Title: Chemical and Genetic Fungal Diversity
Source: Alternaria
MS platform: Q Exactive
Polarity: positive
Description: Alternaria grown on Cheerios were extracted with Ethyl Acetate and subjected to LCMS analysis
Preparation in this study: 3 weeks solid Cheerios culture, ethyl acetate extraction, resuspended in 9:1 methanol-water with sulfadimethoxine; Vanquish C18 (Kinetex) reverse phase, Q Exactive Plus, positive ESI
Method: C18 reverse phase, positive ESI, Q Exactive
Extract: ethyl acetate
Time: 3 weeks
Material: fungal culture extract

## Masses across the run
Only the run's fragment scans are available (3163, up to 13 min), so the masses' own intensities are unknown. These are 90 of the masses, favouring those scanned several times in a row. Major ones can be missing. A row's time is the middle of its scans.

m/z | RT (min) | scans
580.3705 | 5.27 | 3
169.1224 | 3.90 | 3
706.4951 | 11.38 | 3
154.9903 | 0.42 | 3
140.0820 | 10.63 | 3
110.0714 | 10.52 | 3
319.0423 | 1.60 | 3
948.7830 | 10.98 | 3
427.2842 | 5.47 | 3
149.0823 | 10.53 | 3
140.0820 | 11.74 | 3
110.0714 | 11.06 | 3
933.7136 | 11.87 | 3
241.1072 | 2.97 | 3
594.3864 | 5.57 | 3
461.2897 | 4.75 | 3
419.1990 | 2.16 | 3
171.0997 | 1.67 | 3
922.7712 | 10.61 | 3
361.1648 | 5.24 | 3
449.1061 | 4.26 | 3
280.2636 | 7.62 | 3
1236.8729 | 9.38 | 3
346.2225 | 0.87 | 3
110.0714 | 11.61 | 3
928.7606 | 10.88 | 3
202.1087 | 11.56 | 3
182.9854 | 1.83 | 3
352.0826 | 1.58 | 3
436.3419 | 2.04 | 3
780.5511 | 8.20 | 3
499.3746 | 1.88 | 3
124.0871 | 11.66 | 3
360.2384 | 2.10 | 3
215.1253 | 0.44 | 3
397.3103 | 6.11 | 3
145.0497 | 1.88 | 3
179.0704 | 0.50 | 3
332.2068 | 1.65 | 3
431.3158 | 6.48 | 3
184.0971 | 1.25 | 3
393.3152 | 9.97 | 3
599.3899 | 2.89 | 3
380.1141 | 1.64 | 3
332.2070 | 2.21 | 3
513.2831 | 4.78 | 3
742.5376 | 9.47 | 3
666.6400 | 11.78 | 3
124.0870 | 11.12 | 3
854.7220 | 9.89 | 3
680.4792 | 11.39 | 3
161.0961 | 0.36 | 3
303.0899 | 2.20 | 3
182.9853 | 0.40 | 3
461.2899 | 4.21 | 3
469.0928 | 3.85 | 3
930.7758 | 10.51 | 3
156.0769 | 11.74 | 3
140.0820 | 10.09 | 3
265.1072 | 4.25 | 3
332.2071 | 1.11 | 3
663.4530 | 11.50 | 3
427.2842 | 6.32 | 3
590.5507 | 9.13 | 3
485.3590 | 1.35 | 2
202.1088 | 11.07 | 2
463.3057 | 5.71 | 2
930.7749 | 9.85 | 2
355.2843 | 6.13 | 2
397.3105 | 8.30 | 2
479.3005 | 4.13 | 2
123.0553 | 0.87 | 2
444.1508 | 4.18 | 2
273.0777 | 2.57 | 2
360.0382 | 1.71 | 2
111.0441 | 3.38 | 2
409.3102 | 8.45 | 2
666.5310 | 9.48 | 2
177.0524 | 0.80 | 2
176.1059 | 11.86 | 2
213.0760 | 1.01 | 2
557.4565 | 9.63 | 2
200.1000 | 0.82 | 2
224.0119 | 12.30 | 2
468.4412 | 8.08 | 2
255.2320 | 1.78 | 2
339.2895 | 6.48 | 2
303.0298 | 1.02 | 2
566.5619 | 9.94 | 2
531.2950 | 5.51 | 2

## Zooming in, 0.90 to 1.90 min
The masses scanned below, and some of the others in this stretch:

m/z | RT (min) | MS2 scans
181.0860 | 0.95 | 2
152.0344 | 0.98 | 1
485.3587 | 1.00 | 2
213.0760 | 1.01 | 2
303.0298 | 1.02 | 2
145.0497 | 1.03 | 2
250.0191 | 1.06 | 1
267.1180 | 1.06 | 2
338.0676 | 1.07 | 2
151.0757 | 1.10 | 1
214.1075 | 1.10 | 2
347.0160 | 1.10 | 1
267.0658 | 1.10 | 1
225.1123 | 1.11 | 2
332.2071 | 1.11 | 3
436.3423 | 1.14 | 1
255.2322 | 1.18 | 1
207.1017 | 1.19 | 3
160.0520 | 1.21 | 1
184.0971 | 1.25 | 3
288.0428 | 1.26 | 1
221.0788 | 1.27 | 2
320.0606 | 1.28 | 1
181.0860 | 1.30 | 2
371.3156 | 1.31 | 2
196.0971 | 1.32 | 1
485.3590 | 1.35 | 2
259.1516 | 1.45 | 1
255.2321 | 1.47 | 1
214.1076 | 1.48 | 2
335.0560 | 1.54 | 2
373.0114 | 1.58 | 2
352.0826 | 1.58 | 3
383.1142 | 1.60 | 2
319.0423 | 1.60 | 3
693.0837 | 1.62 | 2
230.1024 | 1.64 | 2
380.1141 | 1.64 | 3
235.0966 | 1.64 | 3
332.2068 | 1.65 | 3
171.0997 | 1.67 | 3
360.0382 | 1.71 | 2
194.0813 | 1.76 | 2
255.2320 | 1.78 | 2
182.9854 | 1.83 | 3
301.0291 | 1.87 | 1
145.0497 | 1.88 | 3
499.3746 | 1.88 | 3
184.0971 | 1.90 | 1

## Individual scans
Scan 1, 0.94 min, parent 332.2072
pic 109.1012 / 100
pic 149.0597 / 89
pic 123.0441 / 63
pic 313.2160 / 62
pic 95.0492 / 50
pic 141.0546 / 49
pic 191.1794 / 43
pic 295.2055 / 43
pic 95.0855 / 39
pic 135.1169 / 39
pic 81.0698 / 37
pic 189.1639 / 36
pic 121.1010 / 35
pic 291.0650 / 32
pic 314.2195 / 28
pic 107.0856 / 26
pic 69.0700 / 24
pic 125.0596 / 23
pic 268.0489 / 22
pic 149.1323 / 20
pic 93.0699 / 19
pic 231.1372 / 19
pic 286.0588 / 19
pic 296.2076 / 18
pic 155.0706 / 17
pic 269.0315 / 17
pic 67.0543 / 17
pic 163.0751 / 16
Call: Likely formula C16H26O6 ([M+NH4]+, ion C16H30NO6+). A better scan would help confirm this. Estimated probability 0.86.

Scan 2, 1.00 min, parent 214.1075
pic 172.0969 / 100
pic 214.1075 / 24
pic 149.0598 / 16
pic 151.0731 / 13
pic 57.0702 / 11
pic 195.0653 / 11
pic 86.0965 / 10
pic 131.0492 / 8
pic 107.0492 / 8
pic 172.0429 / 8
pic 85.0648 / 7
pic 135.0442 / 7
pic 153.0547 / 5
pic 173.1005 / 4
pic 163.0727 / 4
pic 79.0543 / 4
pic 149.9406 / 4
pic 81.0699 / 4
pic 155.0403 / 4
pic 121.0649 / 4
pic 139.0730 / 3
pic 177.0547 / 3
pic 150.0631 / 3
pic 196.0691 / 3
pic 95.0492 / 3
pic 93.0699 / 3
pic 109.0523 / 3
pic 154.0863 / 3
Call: Neutral losses: C2H2O to 172.0969. Likely formula C10H15NO4 ([M+H]+, ion C10H16NO4+). Estimated probability 0.73.

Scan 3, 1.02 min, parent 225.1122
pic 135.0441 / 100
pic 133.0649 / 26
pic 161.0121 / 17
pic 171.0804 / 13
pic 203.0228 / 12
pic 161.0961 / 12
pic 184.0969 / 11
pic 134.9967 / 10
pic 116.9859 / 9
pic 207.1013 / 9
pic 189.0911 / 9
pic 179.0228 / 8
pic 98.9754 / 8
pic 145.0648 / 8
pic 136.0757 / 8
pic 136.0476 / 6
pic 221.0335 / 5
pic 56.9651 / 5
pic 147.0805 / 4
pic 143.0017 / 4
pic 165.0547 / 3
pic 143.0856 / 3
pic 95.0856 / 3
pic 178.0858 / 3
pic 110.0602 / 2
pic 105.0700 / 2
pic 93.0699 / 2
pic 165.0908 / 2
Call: Neutral losses: 3 H2O to 171.0804, CH2O2 + H2O to 161.0961. Likely formula C12H16O4 ([M+H]+, ion C12H17O4+). A better scan would help confirm this. Estimated probability 0.91.

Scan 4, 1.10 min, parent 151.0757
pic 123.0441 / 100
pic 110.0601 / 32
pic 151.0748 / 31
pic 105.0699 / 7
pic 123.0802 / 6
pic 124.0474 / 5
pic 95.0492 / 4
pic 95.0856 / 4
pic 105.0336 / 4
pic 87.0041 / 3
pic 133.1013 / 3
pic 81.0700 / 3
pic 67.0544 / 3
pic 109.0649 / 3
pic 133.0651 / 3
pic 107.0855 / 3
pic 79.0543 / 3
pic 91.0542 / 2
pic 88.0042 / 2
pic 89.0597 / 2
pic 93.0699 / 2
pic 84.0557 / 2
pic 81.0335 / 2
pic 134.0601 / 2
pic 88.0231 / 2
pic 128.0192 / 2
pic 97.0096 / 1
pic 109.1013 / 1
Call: Assigned product ions: 123.0802 C8H11O+, 123.0441 C7H7O2+, 105.0699 C8H9+. Ion formula C9H11O2+; adduct and structure open. Estimated probability 0.94.

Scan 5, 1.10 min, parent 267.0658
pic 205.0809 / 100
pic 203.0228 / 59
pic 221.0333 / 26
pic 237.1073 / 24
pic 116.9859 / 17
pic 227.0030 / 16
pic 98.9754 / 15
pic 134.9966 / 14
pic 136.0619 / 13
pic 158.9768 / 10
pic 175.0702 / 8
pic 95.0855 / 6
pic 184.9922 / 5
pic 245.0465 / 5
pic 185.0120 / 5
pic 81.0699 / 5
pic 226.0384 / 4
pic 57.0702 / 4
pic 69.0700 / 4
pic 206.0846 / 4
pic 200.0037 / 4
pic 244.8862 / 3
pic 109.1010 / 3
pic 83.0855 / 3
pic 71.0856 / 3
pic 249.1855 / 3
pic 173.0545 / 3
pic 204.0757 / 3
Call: Fragments with one fitting formula: 136.0619 C5H6N5+. No formula scored well. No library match.

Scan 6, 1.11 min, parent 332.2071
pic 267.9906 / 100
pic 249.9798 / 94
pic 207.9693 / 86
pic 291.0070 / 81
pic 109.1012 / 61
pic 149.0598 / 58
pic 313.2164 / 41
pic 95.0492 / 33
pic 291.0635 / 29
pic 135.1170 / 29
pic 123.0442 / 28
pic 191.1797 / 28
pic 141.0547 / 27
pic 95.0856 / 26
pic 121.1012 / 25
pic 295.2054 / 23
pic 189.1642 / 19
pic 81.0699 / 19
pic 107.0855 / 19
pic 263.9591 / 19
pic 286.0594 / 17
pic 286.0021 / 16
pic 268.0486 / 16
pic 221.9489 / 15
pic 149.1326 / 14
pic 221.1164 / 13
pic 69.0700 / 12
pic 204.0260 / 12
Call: Ion formula C16H30NO6+; adduct and structure open. A better scan would help confirm this. Much of the strong signal is not assigned to this ion.

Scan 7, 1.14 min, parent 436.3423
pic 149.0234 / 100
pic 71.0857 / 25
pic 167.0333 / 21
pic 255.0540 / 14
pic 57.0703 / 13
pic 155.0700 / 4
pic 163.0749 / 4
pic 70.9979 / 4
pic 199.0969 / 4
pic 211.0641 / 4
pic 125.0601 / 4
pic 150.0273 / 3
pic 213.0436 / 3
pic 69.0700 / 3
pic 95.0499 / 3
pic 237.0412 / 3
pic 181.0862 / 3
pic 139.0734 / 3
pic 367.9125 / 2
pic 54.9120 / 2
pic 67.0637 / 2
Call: Likely formula C26H42O4 ([M+NH4]+, ion C26H46NO4+). Estimated probability 0.89.
Candidates for C26H42O4 [M+NH4]+, with the chance of each: 11% Dinonyl phthalate, CCCCCCCCCOC(=O)c1ccccc1C(=O)OCCCCCCCCC; 5% Octyl decyl phthalate, CCCCCCCCCCOC(=O)c1ccccc1C(=O)OCCCCCCCC; 4% 1-O-heptyl 2-O-undecyl benzene-1,2-dicarboxylate, CCCCCCCCCCCOC(=O)c1ccccc1C(=O)OCCCCCCC; 3% bis(2-ethylheptyl) benzene-1,2-dicarboxylate, CCCCCC(CC)COC(=O)c1ccccc1C(=O)OCC(CC)CCCCC; 77% other

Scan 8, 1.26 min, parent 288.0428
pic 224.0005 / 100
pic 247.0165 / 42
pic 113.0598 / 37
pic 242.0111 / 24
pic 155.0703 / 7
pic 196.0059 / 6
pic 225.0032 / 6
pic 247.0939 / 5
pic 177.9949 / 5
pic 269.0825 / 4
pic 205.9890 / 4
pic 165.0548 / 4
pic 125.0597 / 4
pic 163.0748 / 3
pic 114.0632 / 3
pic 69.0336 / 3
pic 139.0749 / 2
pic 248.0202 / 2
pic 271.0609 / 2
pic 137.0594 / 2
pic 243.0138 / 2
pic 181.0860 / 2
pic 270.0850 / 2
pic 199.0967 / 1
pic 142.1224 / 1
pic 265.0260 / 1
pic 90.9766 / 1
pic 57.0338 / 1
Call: No formula scored well. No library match.

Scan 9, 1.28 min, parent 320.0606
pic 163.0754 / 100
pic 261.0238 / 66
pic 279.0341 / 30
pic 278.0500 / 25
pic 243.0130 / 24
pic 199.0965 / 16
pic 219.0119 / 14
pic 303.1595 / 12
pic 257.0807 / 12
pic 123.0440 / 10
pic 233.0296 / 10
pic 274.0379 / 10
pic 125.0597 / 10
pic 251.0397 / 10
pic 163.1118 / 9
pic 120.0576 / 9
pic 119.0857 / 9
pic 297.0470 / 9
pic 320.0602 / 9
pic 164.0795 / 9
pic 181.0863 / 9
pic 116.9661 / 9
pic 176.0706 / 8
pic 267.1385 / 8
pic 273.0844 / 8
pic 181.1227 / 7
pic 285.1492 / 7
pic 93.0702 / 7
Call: Neutral losses: C2H2O to 278.0500. Fragments with one fitting formula: 125.0597 C7H9O2+, 123.0440 C7H7O2+, 119.0857 C9H11+, 93.0702 C7H9+. Candidate ion formulas, none certain: C11H14NO10+ 0.17. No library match.

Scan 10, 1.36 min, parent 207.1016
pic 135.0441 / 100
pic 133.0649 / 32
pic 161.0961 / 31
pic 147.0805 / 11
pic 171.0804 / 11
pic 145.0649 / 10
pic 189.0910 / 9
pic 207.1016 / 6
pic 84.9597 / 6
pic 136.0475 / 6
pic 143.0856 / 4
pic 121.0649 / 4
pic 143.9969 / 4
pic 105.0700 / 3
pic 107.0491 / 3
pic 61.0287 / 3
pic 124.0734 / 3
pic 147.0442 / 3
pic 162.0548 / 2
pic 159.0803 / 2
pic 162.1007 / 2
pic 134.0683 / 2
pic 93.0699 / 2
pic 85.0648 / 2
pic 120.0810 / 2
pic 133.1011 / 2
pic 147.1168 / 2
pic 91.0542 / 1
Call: Ion formula C12H15O3+; adduct and structure open. Estimated probability 1.00.
Candidates for C12H16O4 [M+H-H2O]+, with the chance of each: 10% 1-(1,3-Dihydro-4-hydroxy-1-isobenzofuran, CC(O)C(O)CC1OCc2c(O)cccc21; 90% other

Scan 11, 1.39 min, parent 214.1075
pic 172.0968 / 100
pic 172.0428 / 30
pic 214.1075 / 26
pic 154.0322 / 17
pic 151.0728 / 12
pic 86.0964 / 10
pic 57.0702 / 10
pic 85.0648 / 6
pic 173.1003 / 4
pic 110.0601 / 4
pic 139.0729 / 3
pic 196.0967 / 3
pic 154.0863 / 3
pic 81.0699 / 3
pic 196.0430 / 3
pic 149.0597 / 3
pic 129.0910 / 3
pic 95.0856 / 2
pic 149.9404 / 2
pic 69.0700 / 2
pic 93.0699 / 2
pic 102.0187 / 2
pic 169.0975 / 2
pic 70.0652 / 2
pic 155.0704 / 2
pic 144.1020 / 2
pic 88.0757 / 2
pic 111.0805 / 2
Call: Ion formula C10H16NO4+; adduct and structure open. Estimated probability 1.00.

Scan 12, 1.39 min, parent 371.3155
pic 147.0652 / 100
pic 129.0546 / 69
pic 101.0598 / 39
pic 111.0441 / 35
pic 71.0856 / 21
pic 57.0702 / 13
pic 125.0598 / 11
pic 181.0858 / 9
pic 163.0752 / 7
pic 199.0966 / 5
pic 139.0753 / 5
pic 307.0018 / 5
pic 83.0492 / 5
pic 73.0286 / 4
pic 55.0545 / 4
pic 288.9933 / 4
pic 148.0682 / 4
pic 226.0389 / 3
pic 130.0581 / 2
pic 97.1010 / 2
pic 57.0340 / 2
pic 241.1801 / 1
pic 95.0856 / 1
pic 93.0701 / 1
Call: [M+H]+ of C22H42O4. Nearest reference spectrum Di(2-ethylhexyl) adipate, CCCCC(CC)COC(=O)CCCCC(=O)OCC(CC)CCCC; the fit is partial, so an isomer is as likely.

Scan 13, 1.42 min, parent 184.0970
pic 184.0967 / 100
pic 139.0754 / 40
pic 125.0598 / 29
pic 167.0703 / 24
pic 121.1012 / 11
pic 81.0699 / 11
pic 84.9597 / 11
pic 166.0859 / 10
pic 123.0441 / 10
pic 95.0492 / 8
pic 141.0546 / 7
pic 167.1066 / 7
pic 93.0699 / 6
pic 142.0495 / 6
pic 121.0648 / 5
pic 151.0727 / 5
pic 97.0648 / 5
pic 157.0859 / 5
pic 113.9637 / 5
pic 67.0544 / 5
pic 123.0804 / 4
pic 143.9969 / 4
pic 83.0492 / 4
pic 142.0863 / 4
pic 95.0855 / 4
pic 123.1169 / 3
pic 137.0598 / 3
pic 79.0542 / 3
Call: Peaks explained: 139.0754 C8H11O2+, 125.0598 C7H9O2+. Likely formula C9H13NO3 ([M+H]+, ion C9H14NO3+). Estimated probability 0.92.
Candidates for C9H13NO3 [M+H]+, with the chance of each: 20% 3-Aipta, CC(=O)C1=C(O)C(C(C)C)NC1=O; 80% other

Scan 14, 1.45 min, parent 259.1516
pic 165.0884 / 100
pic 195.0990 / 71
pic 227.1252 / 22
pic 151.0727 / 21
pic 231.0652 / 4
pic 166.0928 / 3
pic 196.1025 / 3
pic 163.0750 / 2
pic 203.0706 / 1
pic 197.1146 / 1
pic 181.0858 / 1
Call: Likely formula C9H18N6O3 ([M+H]+, ion C9H19N6O3+). Estimated probability 0.97. Likely class: Triazines.
Candidates for C9H18N6O3 [M+H]+, with the chance of each: 45% COCNc1nc(NCOC)nc(NCOC)n1; 24% COCNc1nc(N)nc(N(COC)COC)n1; 31% other

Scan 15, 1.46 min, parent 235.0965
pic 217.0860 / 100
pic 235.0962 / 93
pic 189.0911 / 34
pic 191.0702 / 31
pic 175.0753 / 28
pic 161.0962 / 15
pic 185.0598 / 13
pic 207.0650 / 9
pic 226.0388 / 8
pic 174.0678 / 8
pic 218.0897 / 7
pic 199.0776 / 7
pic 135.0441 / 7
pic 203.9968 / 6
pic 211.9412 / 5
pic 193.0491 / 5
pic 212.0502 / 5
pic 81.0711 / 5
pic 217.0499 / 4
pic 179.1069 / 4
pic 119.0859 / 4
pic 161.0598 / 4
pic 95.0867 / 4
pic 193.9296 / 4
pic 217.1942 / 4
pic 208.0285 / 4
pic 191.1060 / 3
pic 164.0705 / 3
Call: Likely formula C13H14O4 ([M+H]+, ion C13H15O4+). Estimated probability 0.82.

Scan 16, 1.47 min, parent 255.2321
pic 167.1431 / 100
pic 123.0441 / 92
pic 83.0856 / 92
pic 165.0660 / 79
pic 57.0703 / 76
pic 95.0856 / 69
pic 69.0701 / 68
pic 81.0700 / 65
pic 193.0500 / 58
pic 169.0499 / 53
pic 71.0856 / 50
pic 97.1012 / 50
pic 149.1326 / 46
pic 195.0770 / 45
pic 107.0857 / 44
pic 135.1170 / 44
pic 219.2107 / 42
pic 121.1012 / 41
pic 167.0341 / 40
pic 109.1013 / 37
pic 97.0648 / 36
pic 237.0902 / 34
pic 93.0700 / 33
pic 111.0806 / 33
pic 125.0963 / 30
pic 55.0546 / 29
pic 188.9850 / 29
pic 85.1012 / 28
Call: Ion formula C16H31O2+; adduct and structure open. Estimated probability 1.00.

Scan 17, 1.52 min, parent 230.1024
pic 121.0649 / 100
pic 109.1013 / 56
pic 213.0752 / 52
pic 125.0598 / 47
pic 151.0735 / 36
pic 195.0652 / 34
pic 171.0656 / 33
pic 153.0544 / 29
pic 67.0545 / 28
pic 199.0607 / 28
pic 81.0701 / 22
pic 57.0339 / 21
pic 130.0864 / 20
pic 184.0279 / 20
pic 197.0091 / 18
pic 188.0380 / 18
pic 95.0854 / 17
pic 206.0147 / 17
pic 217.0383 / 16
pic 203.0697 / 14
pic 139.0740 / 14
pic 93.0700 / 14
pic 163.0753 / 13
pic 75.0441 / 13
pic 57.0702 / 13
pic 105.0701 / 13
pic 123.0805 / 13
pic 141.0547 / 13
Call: Peaks explained: 121.0649 C8H9O+, 109.1013 C8H13+. Ion formula C10H16NO5+; adduct and structure open. Estimated probability 1.00.

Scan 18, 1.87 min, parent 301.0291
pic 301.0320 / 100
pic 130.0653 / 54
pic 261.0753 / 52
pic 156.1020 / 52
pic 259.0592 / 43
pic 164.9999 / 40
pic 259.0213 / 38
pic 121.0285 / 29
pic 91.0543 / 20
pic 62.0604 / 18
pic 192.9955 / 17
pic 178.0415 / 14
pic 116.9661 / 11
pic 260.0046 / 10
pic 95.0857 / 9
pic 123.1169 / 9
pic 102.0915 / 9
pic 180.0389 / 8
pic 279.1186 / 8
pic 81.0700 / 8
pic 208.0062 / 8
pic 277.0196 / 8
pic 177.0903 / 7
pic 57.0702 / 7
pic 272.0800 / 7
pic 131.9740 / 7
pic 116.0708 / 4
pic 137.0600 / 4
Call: Fragments with one fitting formula: 95.0857 C7H11+, 91.0543 C7H7+, 81.0700 C6H9+, 62.0604 C2H8NO+, 57.0702 C4H9+. No formula scored well. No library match.

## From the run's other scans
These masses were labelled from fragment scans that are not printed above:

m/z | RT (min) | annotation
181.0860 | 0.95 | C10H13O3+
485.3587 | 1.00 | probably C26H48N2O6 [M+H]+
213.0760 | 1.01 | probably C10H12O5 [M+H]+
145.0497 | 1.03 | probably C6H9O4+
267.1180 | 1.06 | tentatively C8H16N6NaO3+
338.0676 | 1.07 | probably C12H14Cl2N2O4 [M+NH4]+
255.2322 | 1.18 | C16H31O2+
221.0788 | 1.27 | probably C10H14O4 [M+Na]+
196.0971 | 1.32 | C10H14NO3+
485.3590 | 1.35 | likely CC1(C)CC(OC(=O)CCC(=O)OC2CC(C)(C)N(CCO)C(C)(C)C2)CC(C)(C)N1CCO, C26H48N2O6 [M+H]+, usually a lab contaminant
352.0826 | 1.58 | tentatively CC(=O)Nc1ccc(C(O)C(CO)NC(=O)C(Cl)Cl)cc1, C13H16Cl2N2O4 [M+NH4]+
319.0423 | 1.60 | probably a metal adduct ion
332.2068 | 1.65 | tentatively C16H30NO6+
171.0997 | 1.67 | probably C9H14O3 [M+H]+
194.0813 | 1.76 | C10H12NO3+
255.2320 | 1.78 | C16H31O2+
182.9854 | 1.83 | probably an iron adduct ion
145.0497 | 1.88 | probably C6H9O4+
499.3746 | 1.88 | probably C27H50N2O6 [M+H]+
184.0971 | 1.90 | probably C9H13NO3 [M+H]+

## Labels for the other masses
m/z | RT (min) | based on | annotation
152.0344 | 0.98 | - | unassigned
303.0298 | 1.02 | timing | probably [M+H-H2O]+ of the molecule that gives 338.0676 (C12H14Cl2N2O4)
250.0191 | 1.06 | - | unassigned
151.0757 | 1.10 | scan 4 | C9H11O2+
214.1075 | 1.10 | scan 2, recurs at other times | probably C10H15NO4 [M+H]+ (perhaps background, or a peak's tail)
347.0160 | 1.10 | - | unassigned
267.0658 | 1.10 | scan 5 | unassigned
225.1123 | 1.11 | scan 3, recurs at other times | probably C12H16O4 [M+H]+ (perhaps background, or a peak's tail)
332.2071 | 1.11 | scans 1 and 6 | probably C16H26O6 [M+NH4]+
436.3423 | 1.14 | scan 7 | probably C26H42O4 [M+NH4]+
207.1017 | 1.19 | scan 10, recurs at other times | C12H15O3+ (perhaps background, or a peak's tail)
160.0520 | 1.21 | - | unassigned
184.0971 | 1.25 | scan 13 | probably C9H13NO3 [M+H]+
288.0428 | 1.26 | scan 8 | unassigned
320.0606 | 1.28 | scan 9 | unassigned
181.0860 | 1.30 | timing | probably [M+H-H2O]+ of the molecule that gives 221.0788 (C10H14O4)
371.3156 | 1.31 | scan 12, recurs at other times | tentatively Di(2-ethylhexyl) adipate or an isomer, C22H42O4 [M+H]+, usually a lab contaminant (perhaps background, or a peak's tail)
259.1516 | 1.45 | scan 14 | probably C9H18N6O3 [M+H]+
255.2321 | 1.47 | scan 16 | C16H31O2+
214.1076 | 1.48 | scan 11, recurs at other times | C10H16NO4+ (perhaps background, or a peak's tail)
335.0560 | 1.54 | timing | probably [M+H]+ of the molecule that gives 352.0826 (tentatively CC(=O)Nc1ccc(C(O)C(CO)NC(=O)C(Cl)Cl)cc1)
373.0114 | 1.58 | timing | probably [M+K]+ of the molecule that gives 352.0826 (tentatively CC(=O)Nc1ccc(C(O)C(CO)NC(=O)C(Cl)Cl)cc1)
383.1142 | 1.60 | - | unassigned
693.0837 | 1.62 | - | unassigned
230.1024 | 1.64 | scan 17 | C10H16NO5+
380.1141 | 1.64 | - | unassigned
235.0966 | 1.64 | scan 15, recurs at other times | probably C13H14O4 [M+H]+ (perhaps background, or a peak's tail)
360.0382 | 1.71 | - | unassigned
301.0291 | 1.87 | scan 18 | unassigned

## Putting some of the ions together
- At 1.07 min, 2 masses probably come from one molecule, C12H14Cl2N2O4: 338.0676 [M+NH4]+ and 303.0298 [M+H-H2O]+.
- At 1.27 min, 2 masses probably come from one molecule, C10H14O4: 221.0788 [M+Na]+ and 181.0860 [M+H-H2O]+.
- At 1.58 min, 3 masses probably come from one molecule, tentatively CC(=O)Nc1ccc(C(O)C(CO)NC(=O)C(Cl)Cl)cc1 (C13H16Cl2N2O4): 352.0826 [M+NH4]+, 335.0560 [M+H]+ and 373.0114 [M+K]+.